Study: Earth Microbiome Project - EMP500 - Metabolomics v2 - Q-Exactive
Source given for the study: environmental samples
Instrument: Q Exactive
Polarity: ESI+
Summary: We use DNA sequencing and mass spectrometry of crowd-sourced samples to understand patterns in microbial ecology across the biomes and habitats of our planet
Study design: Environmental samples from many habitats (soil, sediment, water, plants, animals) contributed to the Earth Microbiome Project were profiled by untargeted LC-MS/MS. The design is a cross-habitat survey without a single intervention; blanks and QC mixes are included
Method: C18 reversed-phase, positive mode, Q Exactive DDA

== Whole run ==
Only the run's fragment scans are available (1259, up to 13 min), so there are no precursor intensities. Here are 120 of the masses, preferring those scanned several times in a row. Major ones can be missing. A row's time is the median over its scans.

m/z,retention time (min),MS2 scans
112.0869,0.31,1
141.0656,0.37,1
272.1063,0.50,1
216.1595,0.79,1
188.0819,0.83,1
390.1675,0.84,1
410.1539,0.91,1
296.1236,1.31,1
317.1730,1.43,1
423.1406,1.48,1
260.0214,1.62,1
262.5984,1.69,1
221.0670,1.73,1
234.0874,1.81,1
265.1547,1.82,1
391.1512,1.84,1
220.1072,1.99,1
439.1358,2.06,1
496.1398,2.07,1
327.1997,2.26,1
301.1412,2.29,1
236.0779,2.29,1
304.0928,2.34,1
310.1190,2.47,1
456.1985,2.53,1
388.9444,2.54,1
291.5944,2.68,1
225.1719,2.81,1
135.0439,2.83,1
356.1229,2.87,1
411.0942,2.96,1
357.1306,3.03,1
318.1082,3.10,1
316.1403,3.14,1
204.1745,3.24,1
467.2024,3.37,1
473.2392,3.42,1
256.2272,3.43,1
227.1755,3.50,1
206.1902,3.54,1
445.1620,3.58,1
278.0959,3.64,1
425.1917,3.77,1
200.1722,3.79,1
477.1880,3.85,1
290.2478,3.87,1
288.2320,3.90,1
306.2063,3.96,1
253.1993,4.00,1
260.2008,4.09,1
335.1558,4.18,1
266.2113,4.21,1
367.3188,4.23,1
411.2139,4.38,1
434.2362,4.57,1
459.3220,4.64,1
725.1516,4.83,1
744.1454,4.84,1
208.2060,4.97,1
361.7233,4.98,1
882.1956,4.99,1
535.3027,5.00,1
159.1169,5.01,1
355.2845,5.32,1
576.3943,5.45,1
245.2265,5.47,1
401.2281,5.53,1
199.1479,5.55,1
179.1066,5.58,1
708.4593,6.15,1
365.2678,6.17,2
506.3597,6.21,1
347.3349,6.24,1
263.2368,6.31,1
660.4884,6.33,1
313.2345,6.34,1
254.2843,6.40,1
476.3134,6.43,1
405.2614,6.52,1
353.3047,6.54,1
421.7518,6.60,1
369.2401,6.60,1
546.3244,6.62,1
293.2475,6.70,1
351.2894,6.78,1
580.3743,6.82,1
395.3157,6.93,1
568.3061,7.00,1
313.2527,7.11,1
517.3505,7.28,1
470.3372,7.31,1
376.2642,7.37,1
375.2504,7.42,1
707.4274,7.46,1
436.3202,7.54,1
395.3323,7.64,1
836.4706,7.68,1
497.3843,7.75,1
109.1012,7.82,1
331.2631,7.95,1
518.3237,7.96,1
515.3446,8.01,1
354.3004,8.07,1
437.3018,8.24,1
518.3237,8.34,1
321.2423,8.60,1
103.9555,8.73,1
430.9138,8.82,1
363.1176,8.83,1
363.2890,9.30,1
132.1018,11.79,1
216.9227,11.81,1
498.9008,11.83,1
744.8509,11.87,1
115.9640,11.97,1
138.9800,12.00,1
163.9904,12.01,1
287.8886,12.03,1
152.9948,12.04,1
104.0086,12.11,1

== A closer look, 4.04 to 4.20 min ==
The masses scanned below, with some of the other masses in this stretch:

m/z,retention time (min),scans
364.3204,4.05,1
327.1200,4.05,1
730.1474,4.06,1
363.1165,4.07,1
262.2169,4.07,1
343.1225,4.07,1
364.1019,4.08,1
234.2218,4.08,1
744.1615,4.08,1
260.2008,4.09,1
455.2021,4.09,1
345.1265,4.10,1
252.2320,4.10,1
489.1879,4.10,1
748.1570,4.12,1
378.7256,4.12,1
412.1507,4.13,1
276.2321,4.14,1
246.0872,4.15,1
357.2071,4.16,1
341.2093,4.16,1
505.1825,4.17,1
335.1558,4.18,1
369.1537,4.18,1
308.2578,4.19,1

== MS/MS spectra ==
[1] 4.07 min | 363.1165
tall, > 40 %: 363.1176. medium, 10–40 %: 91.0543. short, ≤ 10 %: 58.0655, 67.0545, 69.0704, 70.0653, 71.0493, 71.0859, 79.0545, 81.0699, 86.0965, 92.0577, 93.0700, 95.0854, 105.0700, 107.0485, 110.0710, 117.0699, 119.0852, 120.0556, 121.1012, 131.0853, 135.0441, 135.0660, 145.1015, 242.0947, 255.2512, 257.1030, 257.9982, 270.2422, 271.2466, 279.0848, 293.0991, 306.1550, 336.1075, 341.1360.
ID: By mass alone: 145.1015 C11H13+, 135.0660 C6H7N4+, 131.0853 C10H11+, 121.1012 C9H13+, 120.0556 C6H6N3+, 119.0852 C9H11+, 117.0699 C9H9+, 110.0710 C5H8N3+, 105.0700 C8H9+, 95.0854 C7H11+, 93.0700 C7H9+, 91.0543 C7H7+, 86.0965 C5H12N+, 81.0699 C6H9+, 79.0545 C6H7+, 71.0859 C5H11+, 71.0493 C4H7O+, 70.0653 C4H8N+, 67.0545 C5H7+, 58.0655 C3H8N+. Commonly read as 91.0543 (benzyl or tropylium), 86.0965 (leucine or isoleucine immonium), 70.0653 (proline immonium), though other structures fit. Formula: undetermined. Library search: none.

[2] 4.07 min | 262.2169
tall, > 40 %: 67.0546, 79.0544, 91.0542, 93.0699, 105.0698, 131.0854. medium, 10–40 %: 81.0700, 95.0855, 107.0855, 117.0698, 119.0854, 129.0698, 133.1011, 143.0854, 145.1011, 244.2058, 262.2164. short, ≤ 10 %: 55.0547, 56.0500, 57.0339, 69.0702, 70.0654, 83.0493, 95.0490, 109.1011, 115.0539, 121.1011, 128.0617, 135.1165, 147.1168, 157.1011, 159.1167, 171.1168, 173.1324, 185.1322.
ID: The ion is C17H28NO+. Estimated probability 0.99.
Fragment ions:
  55.0547 = C4H7+
  67.0546 = C5H7+ loss of C12H21NO
  69.0702 = C5H9+ loss of C12H19NO
  70.0654 = C4H8N+ loss of C13H20O
  79.0544 = C6H7+ loss of C11H21NO
  81.0700 = C6H9+ loss of C11H19NO
  91.0542 = C7H7+ loss of C10H21NO
  93.0699 = C7H9+ loss of C10H19NO
  95.0490 = C6H7O+ loss of C11H21N
  95.0855 = C7H11+ loss of C10H17NO
  105.0698 = C8H9+ loss of C9H19NO
  107.0855 = C8H11+ loss of C9H17NO
  109.1011 = C8H13+ loss of C9H15NO
  117.0698 = C9H9+ loss of C8H19NO
  119.0854 = C9H11+ loss of C8H17NO
  121.1011 = C9H13+ loss of C8H15NO
  129.0698 = C10H9+
  131.0854 = C10H11+ loss of C7H17NO
  133.1011 = C10H13+ loss of C7H15NO
  143.0854 = C11H11+
  145.1011 = C11H13+ loss of C6H15NO
  147.1168 = C11H15+ loss of C6H13NO
  159.1167 = C12H15+ loss of C5H13NO
  173.1324 = C13H17+ loss of C4H11NO
  185.1322 = C14H17+
  244.2058 = C17H26N+ loss of H2O
  262.2164 = precursor

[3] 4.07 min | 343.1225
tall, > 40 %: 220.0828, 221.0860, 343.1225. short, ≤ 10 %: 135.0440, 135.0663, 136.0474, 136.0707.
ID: Likely siloxane background ion. Estimated probability 0.95.

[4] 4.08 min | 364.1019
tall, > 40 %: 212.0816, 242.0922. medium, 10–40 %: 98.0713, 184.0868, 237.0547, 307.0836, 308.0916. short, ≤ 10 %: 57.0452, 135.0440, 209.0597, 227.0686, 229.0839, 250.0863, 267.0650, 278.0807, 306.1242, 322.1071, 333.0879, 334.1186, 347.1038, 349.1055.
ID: Likely formula C16H15N5O4 ([M+Na]+, ion C16H15N5NaO4+). Another ion of the same compound would help confirm this. Estimated probability 0.87.
Fragment ions:
  98.0713 = C4H8N3+
  135.0440 = C8H7O2+
  184.0868 = C11H10N3+ loss of C5H5N2NaO4
  212.0816 = C12H10N3O+ loss of C4H5N2NaO3
  242.0922 = C13H12N3O2+ loss of C3H3N2NaO2

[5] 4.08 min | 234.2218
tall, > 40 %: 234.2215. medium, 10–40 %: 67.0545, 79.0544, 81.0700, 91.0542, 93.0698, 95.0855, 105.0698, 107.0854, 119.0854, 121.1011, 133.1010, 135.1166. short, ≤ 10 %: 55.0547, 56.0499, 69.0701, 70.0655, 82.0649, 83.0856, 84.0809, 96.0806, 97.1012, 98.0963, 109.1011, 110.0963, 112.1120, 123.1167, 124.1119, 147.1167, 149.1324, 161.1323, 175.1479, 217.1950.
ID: The ion is C16H28N+. Estimated probability 1.00.
Fragment ions:
  55.0547 = C4H7+ loss of C12H21N
  56.0499 = C3H6N+ loss of C13H22
  67.0545 = C5H7+ loss of C11H21N
  69.0701 = C5H9+ loss of C11H19N
  70.0655 = C4H8N+ loss of C12H20
  79.0544 = C6H7+ loss of C10H21N
  81.0700 = C6H9+ loss of C10H19N
  83.0856 = C6H11+ loss of C10H17N
  84.0809 = C5H10N+ loss of C11H18
  91.0542 = C7H7+ loss of C9H21N
  93.0698 = C7H9+ loss of C9H19N
  95.0855 = C7H11+ loss of C9H17N
  96.0806 = C6H10N+ loss of C10H18
  97.1012 = C7H13+ loss of C9H15N
  98.0963 = C6H12N+ loss of C10H16
  105.0698 = C8H9+ loss of C8H19N
  107.0854 = C8H11+ loss of C8H17N
  109.1011 = C8H13+ loss of C8H15N
  110.0963 = C7H12N+ loss of C9H16
  112.1120 = C7H14N+ loss of C9H14
  119.0854 = C9H11+ loss of C7H17N
  121.1011 = C9H13+ loss of C7H15N
  123.1167 = C9H15+ loss of C7H13N
  124.1119 = C8H14N+ loss of C8H14
  133.1010 = C10H13+ loss of C6H15N
  135.1166 = C10H15+ loss of C6H13N
  147.1167 = C11H15+ loss of C5H13N
  149.1324 = C11H17+ loss of C5H11N
  161.1323 = C12H17+ loss of C4H11N
  175.1479 = C13H19+ loss of C3H9N
  217.1950 = C16H25+ loss of NH3
  234.2215 = precursor

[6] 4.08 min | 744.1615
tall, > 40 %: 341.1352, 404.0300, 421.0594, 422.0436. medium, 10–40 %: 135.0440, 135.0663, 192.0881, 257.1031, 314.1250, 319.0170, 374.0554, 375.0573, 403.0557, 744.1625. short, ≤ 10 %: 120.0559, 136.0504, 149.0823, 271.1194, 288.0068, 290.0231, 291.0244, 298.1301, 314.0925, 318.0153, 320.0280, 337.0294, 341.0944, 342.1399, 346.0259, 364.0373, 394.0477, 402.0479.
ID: By mass alone: 149.0823 C7H9N4+, 135.0663 C6H7N4+. Formula: undetermined. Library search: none.

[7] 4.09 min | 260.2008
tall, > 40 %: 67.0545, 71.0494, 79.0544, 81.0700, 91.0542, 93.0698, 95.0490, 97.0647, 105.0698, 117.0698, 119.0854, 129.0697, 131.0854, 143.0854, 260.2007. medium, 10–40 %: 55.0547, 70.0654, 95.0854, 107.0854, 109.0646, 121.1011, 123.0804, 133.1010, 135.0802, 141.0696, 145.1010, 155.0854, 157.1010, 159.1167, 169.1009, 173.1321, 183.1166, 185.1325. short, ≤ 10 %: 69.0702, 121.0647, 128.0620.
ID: The ion is C17H26NO+. Estimated probability 0.99.
Fragment ions:
  55.0547 = C4H7+
  67.0545 = C5H7+ loss of C12H19NO
  69.0702 = C5H9+ loss of C12H17NO
  70.0654 = C4H8N+ loss of C13H18O
  71.0494 = C4H7O+ loss of C13H19N
  79.0544 = C6H7+ loss of C11H19NO
  81.0700 = C6H9+ loss of C11H17NO
  91.0542 = C7H7+ loss of C10H19NO
  93.0698 = C7H9+ loss of C10H17NO
  95.0490 = C6H7O+ loss of C11H19N
  95.0854 = C7H11+ loss of C10H15NO
  97.0647 = C6H9O+ loss of C11H17N
  105.0698 = C8H9+ loss of C9H17NO
  107.0854 = C8H11+ loss of C9H15NO
  109.0646 = C7H9O+ loss of C10H17N
  117.0698 = C9H9+ loss of C8H17NO
  119.0854 = C9H11+ loss of C8H15NO
  121.0647 = C8H9O+ loss of C9H17N
  121.1011 = C9H13+ loss of C8H13NO
  123.0804 = C8H11O+ loss of C9H15N
  129.0697 = C10H9+ loss of C7H17NO
  131.0854 = C10H11+ loss of C7H15NO
  133.1010 = C10H13+ loss of C7H13NO
  135.0802 = C9H11O+ loss of C8H15N
  141.0696 = C11H9+
  143.0854 = C11H11+ loss of C6H15NO
  145.1010 = C11H13+ loss of C6H13NO
  157.1010 = C12H13+ loss of C5H13NO
  159.1167 = C12H15+ loss of C5H11NO
  173.1321 = C13H17+ loss of C4H9NO
  183.1166 = C14H15+
  185.1325 = C14H17+ loss of C3H9NO
  260.2007 = precursor

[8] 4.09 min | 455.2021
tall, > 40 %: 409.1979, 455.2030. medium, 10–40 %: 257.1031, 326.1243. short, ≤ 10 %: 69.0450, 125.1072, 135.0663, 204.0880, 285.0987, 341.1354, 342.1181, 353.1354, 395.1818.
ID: Mass differences fit C2H4O2 to 395.1818. By mass alone: 135.0663 C6H7N4+, 125.1072 C7H13N2+, 69.0450 C3H5N2+. Formula: undetermined. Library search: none.

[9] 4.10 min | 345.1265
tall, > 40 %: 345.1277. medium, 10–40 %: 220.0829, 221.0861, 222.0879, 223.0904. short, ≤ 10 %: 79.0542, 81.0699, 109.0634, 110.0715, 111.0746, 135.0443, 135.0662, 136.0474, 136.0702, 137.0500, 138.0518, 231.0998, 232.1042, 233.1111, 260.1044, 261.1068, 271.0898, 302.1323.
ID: By mass alone: 135.0662 C6H7N4+, 110.0715 C5H8N3+. Formula: undetermined. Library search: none.

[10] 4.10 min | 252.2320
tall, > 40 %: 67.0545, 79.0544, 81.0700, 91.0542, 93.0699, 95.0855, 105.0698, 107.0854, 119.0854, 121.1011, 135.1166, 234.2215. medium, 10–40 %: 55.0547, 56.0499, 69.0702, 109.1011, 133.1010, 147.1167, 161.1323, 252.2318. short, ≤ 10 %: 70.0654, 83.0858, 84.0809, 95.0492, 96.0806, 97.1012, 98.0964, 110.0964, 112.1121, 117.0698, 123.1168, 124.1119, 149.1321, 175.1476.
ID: The ion is C16H30NO+. Estimated probability 1.00.
Fragment ions:
  55.0547 = C4H7+ loss of C12H23NO
  56.0499 = C3H6N+ loss of C13H24O
  67.0545 = C5H7+ loss of C11H23NO
  69.0702 = C5H9+ loss of C11H21NO
  70.0654 = C4H8N+ loss of C12H22O
  79.0544 = C6H7+ loss of C10H23NO
  81.0700 = C6H9+ loss of C10H21NO
  83.0858 = C6H11+ loss of C10H19NO
  84.0809 = C5H10N+ loss of C11H20O
  91.0542 = C7H7+
  93.0699 = C7H9+ loss of C9H21NO
  95.0855 = C7H11+ loss of C9H19NO
  98.0964 = C6H12N+ loss of C10H18O
  105.0698 = C8H9+
  107.0854 = C8H11+ loss of C8H19NO
  109.1011 = C8H13+ loss of C8H17NO
  110.0964 = C7H12N+ loss of C9H18O
  112.1121 = C7H14N+ loss of C9H16O
  119.0854 = C9H11+
  121.1011 = C9H13+ loss of C7H17NO
  123.1168 = C9H15+ loss of C7H15NO
  133.1010 = C10H13+
  135.1166 = C10H15+ loss of C6H15NO
  149.1321 = C11H17+ loss of C5H13NO
  175.1476 = C13H19+
  234.2215 = C16H28N+ loss of H2O
  252.2318 = precursor

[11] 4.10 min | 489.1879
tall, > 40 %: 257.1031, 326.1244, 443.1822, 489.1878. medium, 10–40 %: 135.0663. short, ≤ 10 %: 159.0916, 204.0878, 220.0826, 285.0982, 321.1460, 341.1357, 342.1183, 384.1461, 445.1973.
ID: Mass differences fit CH2O2 to 443.1822. By mass alone: 159.0916 C10H11N2+, 135.0663 C6H7N4+. Formula: undetermined. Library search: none.

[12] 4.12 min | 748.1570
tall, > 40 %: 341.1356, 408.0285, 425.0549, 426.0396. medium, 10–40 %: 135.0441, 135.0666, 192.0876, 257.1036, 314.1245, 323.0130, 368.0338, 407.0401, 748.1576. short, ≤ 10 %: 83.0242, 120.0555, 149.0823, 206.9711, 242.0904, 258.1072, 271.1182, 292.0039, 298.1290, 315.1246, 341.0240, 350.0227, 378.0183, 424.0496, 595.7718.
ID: By mass alone: 149.0823 C7H9N4+, 135.0666 C6H7N4+, 120.0555 C6H6N3+. Formula: undetermined. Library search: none.

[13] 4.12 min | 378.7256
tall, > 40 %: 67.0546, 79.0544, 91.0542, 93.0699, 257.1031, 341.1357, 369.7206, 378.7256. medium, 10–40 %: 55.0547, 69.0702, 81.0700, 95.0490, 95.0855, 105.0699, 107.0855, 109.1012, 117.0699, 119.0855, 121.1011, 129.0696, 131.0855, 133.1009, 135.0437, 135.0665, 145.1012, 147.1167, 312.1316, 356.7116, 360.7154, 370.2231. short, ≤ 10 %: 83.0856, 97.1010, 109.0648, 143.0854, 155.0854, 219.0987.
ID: Mass differences fit H2O to 360.7154. By mass alone: 155.0854 C12H11+, 147.1167 C11H15+, 145.1012 C11H13+, 143.0854 C11H11+, 135.0665 C6H7N4+, 133.1009 C10H13+, 131.0855 C10H11+, 129.0696 C10H9+, 121.1011 C9H13+, 119.0855 C9H11+, 117.0699 C9H9+, 109.1012 C8H13+, 109.0648 C7H9O+, 107.0855 C8H11+, 105.0699 C8H9+, 97.1010 C7H13+, 95.0855 C7H11+, 95.0490 C6H7O+, 93.0699 C7H9+, 91.0542 C7H7+, 83.0856 C6H11+, 81.0700 C6H9+, 79.0544 C6H7+, 69.0702 C5H9+, 67.0546 C5H7+. Commonly read as 91.0542 (benzyl or tropylium), though other structures fit. Formula: undetermined. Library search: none.

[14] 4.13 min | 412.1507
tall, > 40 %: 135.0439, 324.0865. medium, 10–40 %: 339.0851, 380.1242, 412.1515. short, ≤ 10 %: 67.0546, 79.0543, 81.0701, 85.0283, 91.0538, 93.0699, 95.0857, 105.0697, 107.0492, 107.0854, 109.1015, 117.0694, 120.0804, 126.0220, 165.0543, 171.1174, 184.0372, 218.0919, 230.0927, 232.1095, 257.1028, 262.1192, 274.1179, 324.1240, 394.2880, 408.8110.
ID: Likely formula C21H21N3O6 ([M+H]+, ion C21H22N3O6+). Estimated probability 0.81.
Fragment ions:
  67.0546 = C5H7+
  79.0543 = C6H7+
  81.0701 = C6H9+
  93.0699 = C7H9+
  95.0857 = C7H11+
  105.0697 = C8H9+
  117.0694 = C9H9+
  135.0439 = C8H7O2+
  165.0543 = C9H9O3+
  230.0927 = C12H12N3O2+ loss of C9H10O4
  257.1028 = C12H17O6+ loss of C9H5N3
  262.1192 = C13H16N3O3+ loss of C8H6O3
  324.0865 = C18H14NO5+ loss of C3H8N2O
  339.0851 = C17H13N3O5+•
  380.1242 = C20H18N3O5+ loss of CH4O
  412.1515 = precursor

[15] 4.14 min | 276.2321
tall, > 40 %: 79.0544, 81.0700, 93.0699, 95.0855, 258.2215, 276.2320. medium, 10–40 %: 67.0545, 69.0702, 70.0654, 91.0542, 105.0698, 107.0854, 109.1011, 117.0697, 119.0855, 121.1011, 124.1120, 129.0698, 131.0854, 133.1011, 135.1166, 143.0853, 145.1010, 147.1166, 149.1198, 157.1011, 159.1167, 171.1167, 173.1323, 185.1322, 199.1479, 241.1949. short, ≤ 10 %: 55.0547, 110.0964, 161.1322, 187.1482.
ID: The ion is C18H30NO+. Estimated probability 0.97.
Fragment ions:
  55.0547 = C4H7+
  67.0545 = C5H7+
  69.0702 = C5H9+
  70.0654 = C4H8N+
  79.0544 = C6H7+ loss of C12H23NO
  81.0700 = C6H9+ loss of C12H21NO
  91.0542 = C7H7+ loss of C11H23NO
  93.0699 = C7H9+ loss of C11H21NO
  95.0855 = C7H11+ loss of C11H19NO
  105.0698 = C8H9+ loss of C10H21NO
  107.0854 = C8H11+ loss of C10H19NO
  109.1011 = C8H13+ loss of C10H17NO
  110.0964 = C7H12N+ loss of C11H18O
  117.0697 = C9H9+ loss of C9H21NO
  119.0855 = C9H11+ loss of C9H19NO
  121.1011 = C9H13+ loss of C9H17NO
  124.1120 = C8H14N+ loss of C10H16O
  129.0698 = C10H9+
  131.0854 = C10H11+ loss of C8H19NO
  133.1011 = C10H13+ loss of C8H17NO
  135.1166 = C10H15+ loss of C8H15NO
  143.0853 = C11H11+
  145.1010 = C11H13+ loss of C7H17NO
  147.1166 = C11H15+ loss of C7H15NO
  149.1198 = C10H15N+•
  159.1167 = C12H15+ loss of C6H15NO
  161.1322 = C12H17+ loss of C6H13NO
  173.1323 = C13H17+ loss of C5H13NO
  187.1482 = C14H19+ loss of C4H11NO
  199.1479 = C15H19+
  241.1949 = C18H25+ loss of H2O + NH3
  258.2215 = C18H28N+ loss of H2O
  276.2320 = precursor

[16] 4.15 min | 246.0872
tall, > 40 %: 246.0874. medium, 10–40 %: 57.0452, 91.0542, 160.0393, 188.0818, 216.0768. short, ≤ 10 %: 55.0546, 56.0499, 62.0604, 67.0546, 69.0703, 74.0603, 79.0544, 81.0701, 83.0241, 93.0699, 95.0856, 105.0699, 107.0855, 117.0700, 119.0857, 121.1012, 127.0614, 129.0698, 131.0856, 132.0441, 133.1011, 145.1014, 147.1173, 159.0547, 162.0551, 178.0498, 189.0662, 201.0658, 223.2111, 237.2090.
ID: Mass differences fit CH2O to 216.0768, CH3NO to 201.0658. Ranked ion formulas (unconfirmed): C12H12N3O3+, score 0.82. The first would be C12H11N3O3 as [M+H]+. If C12H12N3O3+: assigned product ions: 216.0768 C11H10N3O2+, 201.0658 C11H9N2O2+, 189.0662 C10H9N2O2+, 188.0818 C10H10N3O+, 178.0498 C9H8NO3+, 162.0551 C9H8NO2+, 160.0393 C9H6NO2+, 159.0547 C9H7N2O+, 132.0441 C8H6NO+, 131.0856 C10H11+, 129.0698 C10H9+, 119.0857 C9H11+, 117.0700 C9H9+, 105.0699 C8H9+, 93.0699 C7H9+, 91.0542 C7H7+, 83.0241 C3H3N2O+, 81.0701 C6H9+, 79.0544 C6H7+, 67.0546 C5H7+, 57.0452 C2H5N2+, 56.0499 C3H6N+, 55.0546 C4H7+. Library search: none.

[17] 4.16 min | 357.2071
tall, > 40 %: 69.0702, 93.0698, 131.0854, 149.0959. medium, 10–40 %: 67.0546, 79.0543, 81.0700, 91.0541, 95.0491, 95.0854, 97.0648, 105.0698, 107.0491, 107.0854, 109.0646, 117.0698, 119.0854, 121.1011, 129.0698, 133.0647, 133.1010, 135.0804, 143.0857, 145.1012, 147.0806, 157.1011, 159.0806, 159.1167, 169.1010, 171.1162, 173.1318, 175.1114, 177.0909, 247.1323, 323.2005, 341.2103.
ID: The ion is C22H29O4+. This scan alone may not settle the call. Estimated probability 0.92.
Fragment ions:
  67.0546 = C5H7+
  69.0702 = C5H9+
  79.0543 = C6H7+
  81.0700 = C6H9+
  91.0541 = C7H7+
  93.0698 = C7H9+
  95.0491 = C6H7O+
  95.0854 = C7H11+
  97.0648 = C6H9O+
  105.0698 = C8H9+
  107.0491 = C7H7O+
  107.0854 = C8H11+
  109.0646 = C7H9O+
  117.0698 = C9H9+
  119.0854 = C9H11+
  121.1011 = C9H13+
  129.0698 = C10H9+
  131.0854 = C10H11+
  133.0647 = C9H9O+
  133.1010 = C10H13+
  135.0804 = C9H11O+
  143.0857 = C11H11+
  145.1012 = C11H13+
  147.0806 = C10H11O+
  149.0959 = C10H13O+
  157.1011 = C12H13+
  159.0806 = C11H11O+ loss of C11H18O3
  159.1167 = C12H15+ loss of C10H14O4
  169.1010 = C13H13+ loss of C9H16O4
  171.1162 = C13H15+ loss of C9H14O4
  173.1318 = C13H17+ loss of C9H12O4
  175.1114 = C12H15O+ loss of C10H14O3
  177.0909 = C11H13O2+ loss of C11H16O2
  247.1323 = C15H19O3+ loss of C7H10O
Ranked candidates for C22H30O5 [M+H-H2O]+:
  Cicaprost, CCC#CCC(C)C(O)C#CC1C(O)CC2CC(=CCOCC(=O)O)CC21 (0.05)
  something else (0.95)

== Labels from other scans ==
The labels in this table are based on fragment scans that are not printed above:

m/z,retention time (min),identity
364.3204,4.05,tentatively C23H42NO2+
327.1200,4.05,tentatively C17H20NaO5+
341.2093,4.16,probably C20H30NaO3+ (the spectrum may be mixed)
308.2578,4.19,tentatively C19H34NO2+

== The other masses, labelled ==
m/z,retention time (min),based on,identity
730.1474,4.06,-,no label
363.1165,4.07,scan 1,no label
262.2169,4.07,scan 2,C17H28NO+
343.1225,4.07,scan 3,probably a siloxane background ion
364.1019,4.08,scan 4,probably C16H15N5O4 [M+Na]+
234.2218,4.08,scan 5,C16H28N+
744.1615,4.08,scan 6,no label
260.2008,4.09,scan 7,C17H26NO+
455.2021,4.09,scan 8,no label
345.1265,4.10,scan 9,no label
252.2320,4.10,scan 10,C16H30NO+
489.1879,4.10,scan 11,no label
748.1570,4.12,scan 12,no label
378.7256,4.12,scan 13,no label
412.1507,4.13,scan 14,probably C21H21N3O6 [M+H]+
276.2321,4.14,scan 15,C18H30NO+
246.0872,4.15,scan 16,no label
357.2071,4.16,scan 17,probably C22H29O4+
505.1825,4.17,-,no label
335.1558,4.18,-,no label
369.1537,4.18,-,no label